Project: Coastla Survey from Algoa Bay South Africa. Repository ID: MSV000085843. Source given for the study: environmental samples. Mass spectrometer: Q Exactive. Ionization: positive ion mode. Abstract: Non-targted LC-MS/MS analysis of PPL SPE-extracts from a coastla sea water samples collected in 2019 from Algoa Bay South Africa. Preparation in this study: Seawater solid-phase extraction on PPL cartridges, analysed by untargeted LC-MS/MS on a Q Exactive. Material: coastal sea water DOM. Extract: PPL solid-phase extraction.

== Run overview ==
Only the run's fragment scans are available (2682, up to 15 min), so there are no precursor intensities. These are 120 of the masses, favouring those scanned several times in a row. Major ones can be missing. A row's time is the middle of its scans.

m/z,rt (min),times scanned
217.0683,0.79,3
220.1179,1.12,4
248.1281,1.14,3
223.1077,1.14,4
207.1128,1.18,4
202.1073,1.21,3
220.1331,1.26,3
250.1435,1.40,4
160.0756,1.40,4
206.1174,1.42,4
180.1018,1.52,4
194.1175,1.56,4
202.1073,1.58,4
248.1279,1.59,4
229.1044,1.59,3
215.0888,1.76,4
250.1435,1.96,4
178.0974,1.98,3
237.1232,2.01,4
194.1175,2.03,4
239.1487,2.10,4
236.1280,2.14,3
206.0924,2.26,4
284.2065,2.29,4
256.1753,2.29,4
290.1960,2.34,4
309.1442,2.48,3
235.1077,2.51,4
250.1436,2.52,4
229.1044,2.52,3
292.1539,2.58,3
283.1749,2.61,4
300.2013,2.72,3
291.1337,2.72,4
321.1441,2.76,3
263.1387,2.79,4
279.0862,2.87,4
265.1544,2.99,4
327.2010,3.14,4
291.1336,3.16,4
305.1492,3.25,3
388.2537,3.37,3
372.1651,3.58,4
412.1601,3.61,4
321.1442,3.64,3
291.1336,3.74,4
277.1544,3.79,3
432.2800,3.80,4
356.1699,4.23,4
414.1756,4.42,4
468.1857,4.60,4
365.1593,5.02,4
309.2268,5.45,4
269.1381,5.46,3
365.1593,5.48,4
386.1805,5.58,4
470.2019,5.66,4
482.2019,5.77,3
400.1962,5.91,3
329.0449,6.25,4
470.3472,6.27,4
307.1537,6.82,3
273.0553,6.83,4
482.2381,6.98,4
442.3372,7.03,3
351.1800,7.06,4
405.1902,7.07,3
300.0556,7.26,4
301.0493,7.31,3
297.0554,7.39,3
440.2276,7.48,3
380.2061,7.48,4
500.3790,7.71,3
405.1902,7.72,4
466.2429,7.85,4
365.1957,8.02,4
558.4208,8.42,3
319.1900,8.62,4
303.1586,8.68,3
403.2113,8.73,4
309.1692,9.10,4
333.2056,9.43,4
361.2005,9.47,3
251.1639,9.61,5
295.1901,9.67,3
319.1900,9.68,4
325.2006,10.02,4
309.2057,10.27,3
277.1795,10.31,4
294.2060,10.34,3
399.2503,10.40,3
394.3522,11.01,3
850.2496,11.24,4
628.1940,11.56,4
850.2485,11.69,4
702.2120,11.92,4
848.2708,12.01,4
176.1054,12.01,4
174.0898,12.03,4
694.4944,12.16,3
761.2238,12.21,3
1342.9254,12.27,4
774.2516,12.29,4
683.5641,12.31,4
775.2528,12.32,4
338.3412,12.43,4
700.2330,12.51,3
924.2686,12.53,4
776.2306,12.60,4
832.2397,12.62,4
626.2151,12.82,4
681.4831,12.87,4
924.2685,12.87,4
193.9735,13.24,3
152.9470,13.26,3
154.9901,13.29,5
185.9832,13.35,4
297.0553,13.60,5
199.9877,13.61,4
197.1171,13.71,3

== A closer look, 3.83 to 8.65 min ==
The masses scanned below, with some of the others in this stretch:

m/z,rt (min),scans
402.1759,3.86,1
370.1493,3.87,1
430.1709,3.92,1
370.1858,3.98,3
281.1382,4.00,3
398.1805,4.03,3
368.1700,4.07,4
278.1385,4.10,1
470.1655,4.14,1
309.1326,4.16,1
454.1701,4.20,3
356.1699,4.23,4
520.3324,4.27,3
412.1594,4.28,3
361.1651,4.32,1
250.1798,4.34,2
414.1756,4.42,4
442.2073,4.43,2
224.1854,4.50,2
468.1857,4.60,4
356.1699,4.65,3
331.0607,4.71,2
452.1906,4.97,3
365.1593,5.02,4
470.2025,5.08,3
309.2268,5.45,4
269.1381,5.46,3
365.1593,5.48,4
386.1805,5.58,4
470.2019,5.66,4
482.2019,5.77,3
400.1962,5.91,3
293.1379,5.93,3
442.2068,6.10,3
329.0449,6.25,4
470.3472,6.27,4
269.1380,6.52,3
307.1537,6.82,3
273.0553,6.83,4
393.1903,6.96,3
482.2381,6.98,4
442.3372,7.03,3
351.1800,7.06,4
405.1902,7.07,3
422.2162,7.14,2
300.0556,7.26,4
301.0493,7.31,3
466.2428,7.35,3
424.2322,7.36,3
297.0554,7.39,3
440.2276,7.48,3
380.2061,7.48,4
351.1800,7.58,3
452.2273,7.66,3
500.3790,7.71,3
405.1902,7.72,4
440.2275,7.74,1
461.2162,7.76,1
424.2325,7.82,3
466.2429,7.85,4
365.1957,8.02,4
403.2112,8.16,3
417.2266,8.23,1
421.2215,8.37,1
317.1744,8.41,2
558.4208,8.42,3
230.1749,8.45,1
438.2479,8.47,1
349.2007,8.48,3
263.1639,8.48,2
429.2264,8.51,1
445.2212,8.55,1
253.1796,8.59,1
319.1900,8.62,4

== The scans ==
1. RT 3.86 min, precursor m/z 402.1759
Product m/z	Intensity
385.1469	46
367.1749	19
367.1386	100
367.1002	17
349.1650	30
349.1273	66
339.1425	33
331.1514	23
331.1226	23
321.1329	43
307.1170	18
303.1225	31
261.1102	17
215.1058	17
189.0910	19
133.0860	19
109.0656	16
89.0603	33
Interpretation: Likely formula C18H24O9 ([M+NH4]+, ion C18H28NO9+). Confidence 0.89.
Peaks:
  89.0603 = C4H9O2+
  109.0656 = C7H9O+
  189.0910 = C12H13O2+
  303.1225 = C17H19O5+
  307.1170 = C16H19O6+
  321.1329 = C17H21O6+
  367.1386 = C18H23O8+ loss of H2O + NH3

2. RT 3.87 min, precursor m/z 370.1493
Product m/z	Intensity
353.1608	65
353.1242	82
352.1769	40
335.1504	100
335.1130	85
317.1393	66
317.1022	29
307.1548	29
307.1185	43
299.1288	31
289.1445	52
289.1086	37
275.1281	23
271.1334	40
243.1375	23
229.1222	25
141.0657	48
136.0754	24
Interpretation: The ion is C17H24NO8+. Confidence 0.99.
Peaks:
  229.1222 = C15H17O2+ loss of C2H7NO6
  243.1375 = C16H19O2+ loss of CH5NO6
  275.1281 = C16H19O4+ loss of CH5NO4
  307.1185 = C16H19O6+ loss of CH5NO2
  317.1022 = C17H17O6+ loss of 2 H2O + NH3
  335.1130 = C17H19O7+ loss of H2O + NH3
  353.1242 = C17H21O8+ loss of NH3

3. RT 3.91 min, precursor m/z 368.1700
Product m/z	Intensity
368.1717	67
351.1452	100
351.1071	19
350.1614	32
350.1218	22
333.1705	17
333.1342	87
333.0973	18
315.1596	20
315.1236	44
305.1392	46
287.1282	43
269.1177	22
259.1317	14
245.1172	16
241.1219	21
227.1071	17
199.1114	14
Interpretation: The ion is C18H26NO7+. Confidence 1.00.
Peaks:
  199.1114 = C14H15O+ loss of C4H11NO6
  227.1071 = C15H15O2+
  241.1219 = C16H17O2+
  245.1172 = C15H17O3+ loss of C3H9NO4
  269.1177 = C17H17O3+
  287.1282 = C17H19O4+
  305.1392 = C17H21O5+ loss of CH5NO2
  315.1236 = C18H19O5+ loss of 2 H2O + NH3
  333.1342 = C18H21O6+ loss of H2O + NH3
  351.1452 = C18H23O7+ loss of NH3
  368.1717 = C18H26NO7+ (precursor)

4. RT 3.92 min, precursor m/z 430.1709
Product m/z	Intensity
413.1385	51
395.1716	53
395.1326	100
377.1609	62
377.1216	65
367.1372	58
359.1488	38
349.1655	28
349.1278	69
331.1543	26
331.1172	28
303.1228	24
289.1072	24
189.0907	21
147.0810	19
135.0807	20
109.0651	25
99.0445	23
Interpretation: Likely metal adduct ion. Confidence 0.53.

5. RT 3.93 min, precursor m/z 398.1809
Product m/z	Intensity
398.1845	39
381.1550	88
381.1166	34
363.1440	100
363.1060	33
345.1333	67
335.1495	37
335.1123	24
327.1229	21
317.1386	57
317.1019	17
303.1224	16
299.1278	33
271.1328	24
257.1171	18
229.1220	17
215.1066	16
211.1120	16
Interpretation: The ion is C19H28NO8+. Confidence 1.00.
Peaks:
  211.1120 = C15H15O+
  215.1066 = C14H15O2+ loss of C5H13NO6
  229.1220 = C15H17O2+ loss of C4H11NO6
  257.1171 = C16H17O3+
  271.1328 = C17H19O3+
  299.1278 = C18H19O4+
  303.1224 = C17H19O5+
  317.1019 = C17H17O6+
  317.1386 = C18H21O5+
  327.1229 = C19H19O5+
  335.1123 = C17H19O7+
  335.1495 = C18H23O6+ loss of CH5NO2
  345.1333 = C19H21O6+ loss of 2 H2O + NH3
  363.1440 = C19H23O7+ loss of H2O + NH3
  381.1550 = C19H25O8+ loss of NH3
  398.1845 = C19H28NO8+ (precursor)

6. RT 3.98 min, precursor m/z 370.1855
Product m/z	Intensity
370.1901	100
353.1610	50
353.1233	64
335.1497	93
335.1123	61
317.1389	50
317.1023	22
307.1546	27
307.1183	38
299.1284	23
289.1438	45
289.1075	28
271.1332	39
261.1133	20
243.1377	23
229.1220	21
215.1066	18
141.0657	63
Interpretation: Mass differences fit H2O + NH3 to 335.1497. Small ions: 141.0657 C6H9N2O2+.

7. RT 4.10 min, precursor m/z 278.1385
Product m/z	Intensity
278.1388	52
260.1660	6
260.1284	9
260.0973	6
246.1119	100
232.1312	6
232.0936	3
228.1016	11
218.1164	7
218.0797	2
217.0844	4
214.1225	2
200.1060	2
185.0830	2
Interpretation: Likely formula C15H19NO4 ([M+H]+, ion C15H20NO4+). Confidence 0.86.
Peaks:
  228.1016 = C14H14NO2+
  246.1119 = C14H16NO3+ loss of CH4O
  260.1284 = C15H18NO3+ loss of H2O
  278.1388 = C15H20NO4+ (precursor)

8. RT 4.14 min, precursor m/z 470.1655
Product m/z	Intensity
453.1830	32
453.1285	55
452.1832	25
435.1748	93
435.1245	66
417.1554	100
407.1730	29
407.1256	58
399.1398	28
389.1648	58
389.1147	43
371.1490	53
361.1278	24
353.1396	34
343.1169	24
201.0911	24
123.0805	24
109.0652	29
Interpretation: Small ions: 109.0652 C7H9O+.

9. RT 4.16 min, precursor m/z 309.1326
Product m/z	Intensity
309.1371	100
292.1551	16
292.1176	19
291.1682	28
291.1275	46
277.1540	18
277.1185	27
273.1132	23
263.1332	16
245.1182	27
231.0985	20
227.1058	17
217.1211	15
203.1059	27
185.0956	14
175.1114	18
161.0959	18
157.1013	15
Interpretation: Mass differences fit 2 H2O to 273.1132, CH2O2 + H2O to 245.1182. Small ions: 157.1013 C12H13+.

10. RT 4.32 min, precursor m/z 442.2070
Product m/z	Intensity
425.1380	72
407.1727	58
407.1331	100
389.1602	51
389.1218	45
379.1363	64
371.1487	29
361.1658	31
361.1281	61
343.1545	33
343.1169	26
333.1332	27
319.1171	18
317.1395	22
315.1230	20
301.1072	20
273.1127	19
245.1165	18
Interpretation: Likely formula C21H28O9 ([M+NH4]+, ion C21H32NO9+). Confidence 0.89.
Peaks:
  245.1165 = C15H17O3+ loss of C6H15NO6
  315.1230 = C18H19O5+
  317.1395 = C18H21O5+
  333.1332 = C18H21O6+
  343.1169 = C19H19O6+
  343.1545 = C20H23O5+
  361.1281 = C19H21O7+
  361.1658 = C20H25O6+
  371.1487 = C21H23O6+
  389.1602 = C21H25O7+ loss of 2 H2O + NH3

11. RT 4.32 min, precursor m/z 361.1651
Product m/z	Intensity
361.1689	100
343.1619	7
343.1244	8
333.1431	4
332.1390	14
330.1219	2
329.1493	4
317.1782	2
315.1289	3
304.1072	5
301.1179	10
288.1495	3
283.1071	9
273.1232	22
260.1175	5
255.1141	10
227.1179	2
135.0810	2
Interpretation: No annotation.

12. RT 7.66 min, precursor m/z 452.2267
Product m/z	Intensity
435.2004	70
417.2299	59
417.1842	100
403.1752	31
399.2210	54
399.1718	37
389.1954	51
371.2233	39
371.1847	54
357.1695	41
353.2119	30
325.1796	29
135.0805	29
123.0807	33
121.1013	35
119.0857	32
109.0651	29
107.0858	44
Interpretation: Likely formula C23H30O8 ([M+NH4]+, ion C23H34NO8+). Confidence 0.97.
Peaks:
  107.0858 = C8H11+
  109.0651 = C7H9O+
  119.0857 = C9H11+
  325.1796 = C21H25O3+
  357.1695 = C21H25O5+
  371.1847 = C22H27O5+
  389.1954 = C22H29O6+ loss of CH5NO2
  403.1752 = C22H27O7+
  435.2004 = C23H31O8+ loss of NH3

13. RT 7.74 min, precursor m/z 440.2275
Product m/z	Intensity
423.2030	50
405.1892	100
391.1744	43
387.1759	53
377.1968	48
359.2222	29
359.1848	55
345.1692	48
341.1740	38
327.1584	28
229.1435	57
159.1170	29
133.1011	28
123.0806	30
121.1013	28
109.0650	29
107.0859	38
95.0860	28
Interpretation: Likely formula C22H30O8 ([M+NH4]+, ion C22H34NO8+). Confidence 0.92.
Peaks:
  95.0860 = C7H11+
  107.0859 = C8H11+
  109.0650 = C7H9O+
  159.1170 = C12H15+
  229.1435 = C12H21O4+
  327.1584 = C20H23O4+
  341.1740 = C21H25O4+
  345.1692 = C20H25O5+
  359.1848 = C21H27O5+
  377.1968 = C21H29O6+ loss of CH5NO2
  391.1744 = C21H27O7+
  423.2030 = C22H31O8+ loss of NH3

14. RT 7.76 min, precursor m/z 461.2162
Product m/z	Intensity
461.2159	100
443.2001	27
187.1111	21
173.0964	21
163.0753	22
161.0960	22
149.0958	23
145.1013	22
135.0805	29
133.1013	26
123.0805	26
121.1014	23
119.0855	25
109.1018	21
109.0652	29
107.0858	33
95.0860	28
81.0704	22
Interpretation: Tentative composition C25H33O8+. Confidence 0.84.
Peaks:
  81.0704 = C6H9+
  95.0860 = C7H11+
  107.0858 = C8H11+
  109.0652 = C7H9O+
  109.1018 = C8H13+
  119.0855 = C9H11+
  149.0958 = C10H13O+
  163.0753 = C10H11O2+
  187.1111 = C13H15O+
  461.2159 = C25H33O8+ (precursor)

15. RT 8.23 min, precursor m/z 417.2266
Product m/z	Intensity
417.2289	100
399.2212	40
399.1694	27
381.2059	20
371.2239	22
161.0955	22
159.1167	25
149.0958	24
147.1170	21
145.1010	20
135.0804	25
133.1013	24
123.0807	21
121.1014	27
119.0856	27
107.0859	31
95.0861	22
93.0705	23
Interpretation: The ion is C24H33O6+. Confidence 1.00.
Peaks:
  93.0705 = C7H9+
  95.0861 = C7H11+
  107.0859 = C8H11+
  119.0856 = C9H11+
  147.1170 = C11H15+
  149.0958 = C10H13O+
  159.1167 = C12H15+
  381.2059 = C24H29O4+ loss of 2 H2O
  417.2289 = C24H33O6+ (precursor)

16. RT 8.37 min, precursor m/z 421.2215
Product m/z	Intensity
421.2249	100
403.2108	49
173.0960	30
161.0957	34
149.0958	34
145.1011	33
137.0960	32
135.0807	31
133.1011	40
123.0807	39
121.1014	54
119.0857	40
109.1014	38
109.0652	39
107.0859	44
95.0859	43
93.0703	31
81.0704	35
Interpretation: The ion is C23H33O7+. Confidence 1.00.
Peaks:
  81.0704 = C6H9+
  93.0703 = C7H9+
  95.0859 = C7H11+
  107.0859 = C8H11+
  109.0652 = C7H9O+
  109.1014 = C8H13+
  119.0857 = C9H11+
  137.0960 = C9H13O+
  149.0958 = C10H13O+
  403.2108 = C23H31O6+ loss of H2O
  421.2249 = C23H33O7+ (precursor)

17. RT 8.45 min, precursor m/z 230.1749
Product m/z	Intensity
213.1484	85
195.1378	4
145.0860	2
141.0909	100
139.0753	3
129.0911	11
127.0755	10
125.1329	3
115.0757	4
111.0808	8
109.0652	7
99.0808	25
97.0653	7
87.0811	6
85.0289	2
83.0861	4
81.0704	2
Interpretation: Likely formula C12H20O3 ([M+NH4]+, ion C12H24NO3+). Confidence 0.94.
Peaks:
  87.0811 = C5H11O+ loss of C7H13NO2
  97.0653 = C6H9O+ loss of C6H15NO2
  99.0808 = C6H11O+ loss of C6H13NO2
  109.0652 = C7H9O+
  111.0808 = C7H11O+ loss of C5H13NO2
  127.0755 = C7H11O2+ loss of C5H13NO
  129.0911 = C7H13O2+ loss of C5H11NO
  141.0909 = C8H13O2+ loss of C4H11NO
  195.1378 = C12H19O2+ loss of H2O + NH3
  213.1484 = C12H21O3+ loss of NH3

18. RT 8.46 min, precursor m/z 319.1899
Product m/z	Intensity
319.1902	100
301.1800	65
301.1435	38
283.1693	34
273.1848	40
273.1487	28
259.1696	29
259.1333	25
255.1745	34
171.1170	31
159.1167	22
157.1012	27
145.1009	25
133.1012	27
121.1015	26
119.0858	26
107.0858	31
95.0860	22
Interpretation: The ion is C19H27O4+. Confidence 1.00.
Peaks:
  95.0860 = C7H11+
  107.0858 = C8H11+
  119.0858 = C9H11+
  157.1012 = C12H13+ loss of C7H14O4
  159.1167 = C12H15+ loss of C7H12O4
  171.1170 = C13H15+ loss of C6H12O4
  255.1745 = C18H23O+ loss of CH2O2 + H2O
  259.1333 = C16H19O3+ loss of C3H8O
  259.1696 = C17H23O2+ loss of C2H4O2
  273.1487 = C17H21O3+ loss of C2H6O
  273.1848 = C18H25O2+ loss of CH2O2
  283.1693 = C19H23O2+ loss of 2 H2O
  301.1800 = C19H25O3+ loss of H2O
  319.1902 = C19H27O4+ (precursor)

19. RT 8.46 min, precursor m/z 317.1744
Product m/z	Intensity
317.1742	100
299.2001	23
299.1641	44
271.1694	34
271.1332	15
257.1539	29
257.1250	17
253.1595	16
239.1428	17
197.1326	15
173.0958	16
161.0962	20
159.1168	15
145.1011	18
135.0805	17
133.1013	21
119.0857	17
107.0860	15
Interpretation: The ion is C19H25O4+. Confidence 1.00.
Peaks:
  107.0860 = C8H11+
  119.0857 = C9H11+ loss of C10H14O4
  159.1168 = C12H15+ loss of C7H10O4
  197.1326 = C15H17+ loss of C4H8O4
  239.1428 = C17H19O+ loss of C2H6O3
  253.1595 = C18H21O+ loss of CH2O2 + H2O
  257.1539 = C17H21O2+ loss of C2H4O2
  271.1332 = C17H19O3+ loss of C2H6O
  271.1694 = C18H23O2+ loss of CH2O2
  299.1641 = C19H23O3+ loss of H2O
  317.1742 = C19H25O4+ (precursor)

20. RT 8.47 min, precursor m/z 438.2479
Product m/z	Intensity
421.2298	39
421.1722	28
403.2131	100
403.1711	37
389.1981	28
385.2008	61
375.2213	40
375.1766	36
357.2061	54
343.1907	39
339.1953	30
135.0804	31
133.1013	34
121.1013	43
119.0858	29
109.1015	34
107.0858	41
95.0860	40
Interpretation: Likely formula C23H32O7 ([M+NH4]+, ion C23H36NO7+). Confidence 0.94.
Peaks:
  95.0860 = C7H11+
  107.0858 = C8H11+
  109.1015 = C8H13+
  119.0858 = C9H11+
  339.1953 = C22H27O3+
  343.1907 = C21H27O4+
  357.2061 = C22H29O4+
  385.2008 = C23H29O5+ loss of 2 H2O + NH3
  403.2131 = C23H31O6+ loss of H2O + NH3

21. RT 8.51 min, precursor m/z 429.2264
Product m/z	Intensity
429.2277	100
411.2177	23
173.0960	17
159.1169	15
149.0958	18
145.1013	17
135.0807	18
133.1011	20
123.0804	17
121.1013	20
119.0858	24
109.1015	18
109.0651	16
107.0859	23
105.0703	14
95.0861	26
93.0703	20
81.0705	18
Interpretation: The ion is C25H33O6+. Confidence 1.00.
Peaks:
  81.0705 = C6H9+
  93.0703 = C7H9+
  95.0861 = C7H11+
  105.0703 = C8H9+
  107.0859 = C8H11+
  109.0651 = C7H9O+
  109.1015 = C8H13+
  119.0858 = C9H11+
  149.0958 = C10H13O+
  159.1169 = C12H15+
  411.2177 = C25H31O5+ loss of H2O
  429.2277 = C25H33O6+ (precursor)

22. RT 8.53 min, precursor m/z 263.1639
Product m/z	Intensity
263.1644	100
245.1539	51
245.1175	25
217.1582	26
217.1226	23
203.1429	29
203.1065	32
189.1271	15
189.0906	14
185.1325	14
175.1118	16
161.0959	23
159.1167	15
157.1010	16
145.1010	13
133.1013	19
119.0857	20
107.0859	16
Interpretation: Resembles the [M+H]+ spectrum of parthenolide (C=C1C(=O)OC2C1CCC(C)=CCCC1(C)OC21, m/z 249.1485); the precursor differs by +CH2. That gives C16H22O3 ([M+H]+). The scaffold is a hypothesis.
Peaks:
  107.0859 = C8H11+ loss of C8H12O3
  119.0857 = C9H11+ loss of C7H12O3
  157.1010 = C12H13+ loss of C4H10O3
  159.1167 = C12H15+ loss of C4H8O3
  175.1118 = C12H15O+ loss of C4H8O2
  185.1325 = C14H17+ loss of C2H6O3
  189.0906 = C12H13O2+ loss of C4H10O
  189.1271 = C13H17O+ loss of C3H6O2
  203.1065 = C13H15O2+ loss of C3H8O
  203.1429 = C14H19O+ loss of C2H4O2
  217.1226 = C14H17O2+ loss of C2H6O
  217.1582 = C15H21O+ loss of CH2O2
  245.1539 = C16H21O2+ loss of H2O
  263.1644 = C16H23O3+ (precursor)

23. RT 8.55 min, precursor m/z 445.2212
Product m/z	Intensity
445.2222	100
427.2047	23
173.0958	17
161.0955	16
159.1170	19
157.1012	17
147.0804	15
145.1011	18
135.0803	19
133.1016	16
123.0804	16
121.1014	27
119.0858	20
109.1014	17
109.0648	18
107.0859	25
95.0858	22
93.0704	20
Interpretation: The ion is C25H33O7+. Confidence 1.00.
Peaks:
  93.0704 = C7H9+
  95.0858 = C7H11+
  107.0859 = C8H11+
  109.0648 = C7H9O+
  109.1014 = C8H13+
  119.0858 = C9H11+
  147.0804 = C10H11O+
  157.1012 = C12H13+
  159.1170 = C12H15+
  445.2222 = C25H33O7+ (precursor)

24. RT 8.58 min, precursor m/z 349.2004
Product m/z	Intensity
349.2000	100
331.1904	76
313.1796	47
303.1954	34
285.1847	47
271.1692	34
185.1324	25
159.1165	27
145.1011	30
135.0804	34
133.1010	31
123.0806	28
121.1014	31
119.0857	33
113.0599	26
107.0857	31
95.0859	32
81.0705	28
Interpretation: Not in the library, but it fragments like 3,8,12,16-tetramethyl-7,18-dioxatricyclo[13.3.0.06,8]octadeca-2,11,15-trien-17-one (CC1=CCCC2(C)OC2CCC(C)=CC2OC(=O)C(C)=C2CC1) offset by +31.9898 = +O2. That gives C20H28O5 ([M+H]+). The formula is firmer than the structure.
Peaks:
  81.0705 = C6H9+
  95.0859 = C7H11+
  107.0857 = C8H11+
  113.0599 = C6H9O2+
  119.0857 = C9H11+
  159.1165 = C12H15+ loss of C8H14O5
  185.1324 = C14H17+ loss of C6H12O5
  285.1847 = C19H25O2+ loss of CH2O2 + H2O
  303.1954 = C19H27O3+ loss of CH2O2
  313.1796 = C20H25O3+ loss of 2 H2O
  331.1904 = C20H27O4+ loss of H2O
  349.2000 = C20H29O5+ (precursor)

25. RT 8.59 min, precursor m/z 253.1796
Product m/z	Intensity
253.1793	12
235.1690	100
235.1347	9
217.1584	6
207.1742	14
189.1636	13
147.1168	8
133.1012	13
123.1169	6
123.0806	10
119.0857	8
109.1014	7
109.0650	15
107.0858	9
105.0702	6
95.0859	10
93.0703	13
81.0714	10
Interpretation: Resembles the [M+H]+ spectrum of parthenolide (C=C1C(=O)OC2C1CCC(C)=CCCC1(C)OC21, m/z 249.1485); the precursor differs by +H4. Ion C15H25O3+, neutral C15H24O3. Probably four more hydrogens; the site is not known. The scaffold is a hypothesis.
Peaks:
  93.0703 = C7H9+ loss of C8H16O3
  95.0859 = C7H11+ loss of C8H14O3
  105.0702 = C8H9+ loss of C7H16O3
  107.0858 = C8H11+ loss of C7H14O3
  109.0650 = C7H9O+ loss of C8H16O2
  109.1014 = C8H13+ loss of C7H12O3
  119.0857 = C9H11+ loss of C6H14O3
  123.1169 = C9H15+ loss of C6H10O3
  147.1168 = C11H15+ loss of C4H10O3
  189.1636 = C14H21+ loss of CH2O2 + H2O
  207.1742 = C14H23O+ loss of CH2O2
  217.1584 = C15H21O+ loss of 2 H2O
  235.1690 = C15H23O2+ loss of H2O
  253.1793 = C15H25O3+ (precursor)

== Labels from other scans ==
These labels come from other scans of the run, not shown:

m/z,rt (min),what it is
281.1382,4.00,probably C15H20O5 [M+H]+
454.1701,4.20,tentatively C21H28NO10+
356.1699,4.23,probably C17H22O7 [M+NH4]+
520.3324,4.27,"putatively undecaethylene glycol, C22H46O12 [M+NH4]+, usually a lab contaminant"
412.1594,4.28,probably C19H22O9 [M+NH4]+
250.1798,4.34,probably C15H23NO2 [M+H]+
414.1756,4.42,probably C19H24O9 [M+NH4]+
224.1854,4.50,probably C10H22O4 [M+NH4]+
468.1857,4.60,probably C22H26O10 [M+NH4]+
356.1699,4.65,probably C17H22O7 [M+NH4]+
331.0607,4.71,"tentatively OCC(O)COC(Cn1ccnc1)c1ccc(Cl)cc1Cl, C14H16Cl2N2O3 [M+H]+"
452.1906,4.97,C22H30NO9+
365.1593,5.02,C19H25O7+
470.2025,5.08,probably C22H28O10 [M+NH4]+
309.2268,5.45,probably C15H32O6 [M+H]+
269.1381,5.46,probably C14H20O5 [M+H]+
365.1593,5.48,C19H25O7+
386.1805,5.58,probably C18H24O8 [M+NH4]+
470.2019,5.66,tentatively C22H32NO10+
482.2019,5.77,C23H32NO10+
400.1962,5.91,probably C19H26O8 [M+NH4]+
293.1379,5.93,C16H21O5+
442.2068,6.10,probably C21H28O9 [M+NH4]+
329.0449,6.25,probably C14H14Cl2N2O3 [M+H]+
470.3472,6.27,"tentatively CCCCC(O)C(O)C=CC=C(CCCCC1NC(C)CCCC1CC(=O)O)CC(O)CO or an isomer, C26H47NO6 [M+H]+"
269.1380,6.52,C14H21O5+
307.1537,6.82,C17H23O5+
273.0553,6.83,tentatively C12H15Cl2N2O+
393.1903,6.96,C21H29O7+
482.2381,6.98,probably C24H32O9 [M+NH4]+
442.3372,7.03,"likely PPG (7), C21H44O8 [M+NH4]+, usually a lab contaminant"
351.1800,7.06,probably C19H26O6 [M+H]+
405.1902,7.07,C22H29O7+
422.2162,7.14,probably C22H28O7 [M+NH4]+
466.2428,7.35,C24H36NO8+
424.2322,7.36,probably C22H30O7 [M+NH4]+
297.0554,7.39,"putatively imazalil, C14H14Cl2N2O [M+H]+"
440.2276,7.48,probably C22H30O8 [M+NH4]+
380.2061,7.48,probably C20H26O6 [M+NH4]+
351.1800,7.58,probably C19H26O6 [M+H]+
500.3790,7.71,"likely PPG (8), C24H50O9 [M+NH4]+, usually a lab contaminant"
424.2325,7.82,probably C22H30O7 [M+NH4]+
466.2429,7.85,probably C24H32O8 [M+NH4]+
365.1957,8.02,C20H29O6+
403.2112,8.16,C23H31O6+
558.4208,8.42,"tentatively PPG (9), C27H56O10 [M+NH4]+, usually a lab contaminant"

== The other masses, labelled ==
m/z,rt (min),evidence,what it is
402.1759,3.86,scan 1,probably C18H24O9 [M+NH4]+
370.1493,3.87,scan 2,C17H24NO8+
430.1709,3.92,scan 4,probably a metal adduct ion
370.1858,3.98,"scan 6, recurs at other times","not assigned (perhaps background, or a peak's tail)"
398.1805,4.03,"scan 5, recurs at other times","C19H28NO8+ (perhaps background, or a peak's tail)"
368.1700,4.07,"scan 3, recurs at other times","C18H26NO7+ (perhaps background, or a peak's tail)"
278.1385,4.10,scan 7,probably C15H19NO4 [M+H]+
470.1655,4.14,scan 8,not assigned
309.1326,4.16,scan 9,not assigned
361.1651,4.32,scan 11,not assigned
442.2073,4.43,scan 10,probably C21H28O9 [M+NH4]+
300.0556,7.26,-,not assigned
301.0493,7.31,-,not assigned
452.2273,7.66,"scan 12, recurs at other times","probably C23H30O8 [M+NH4]+ (perhaps background, or a peak's tail)"
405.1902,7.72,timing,probably [M+H-H2O]+ of the molecule that gives 440.2275 (C22H30O8)
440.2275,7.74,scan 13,probably C22H30O8 [M+NH4]+
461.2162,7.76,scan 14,tentatively C25H33O8+
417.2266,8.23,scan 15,C24H33O6+
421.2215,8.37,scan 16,C23H33O7+
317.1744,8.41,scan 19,C19H25O4+
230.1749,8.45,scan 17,probably C12H20O3 [M+NH4]+
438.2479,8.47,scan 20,probably C23H32O7 [M+NH4]+
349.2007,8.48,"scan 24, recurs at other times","probably C20H28O5 [M+H]+ (perhaps background, or a peak's tail)"
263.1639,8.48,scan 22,probably C16H22O3 [M+H]+
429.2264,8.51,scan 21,C25H33O6+
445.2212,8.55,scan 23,C25H33O7+
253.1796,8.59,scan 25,probably C15H24O3 [M+H]+
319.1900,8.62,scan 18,C19H27O4+

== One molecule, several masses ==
- At 7.74 min, 2 masses probably come from one molecule, C22H30O8: 440.2275 [M+NH4]+ and 405.1902 [M+H-H2O]+.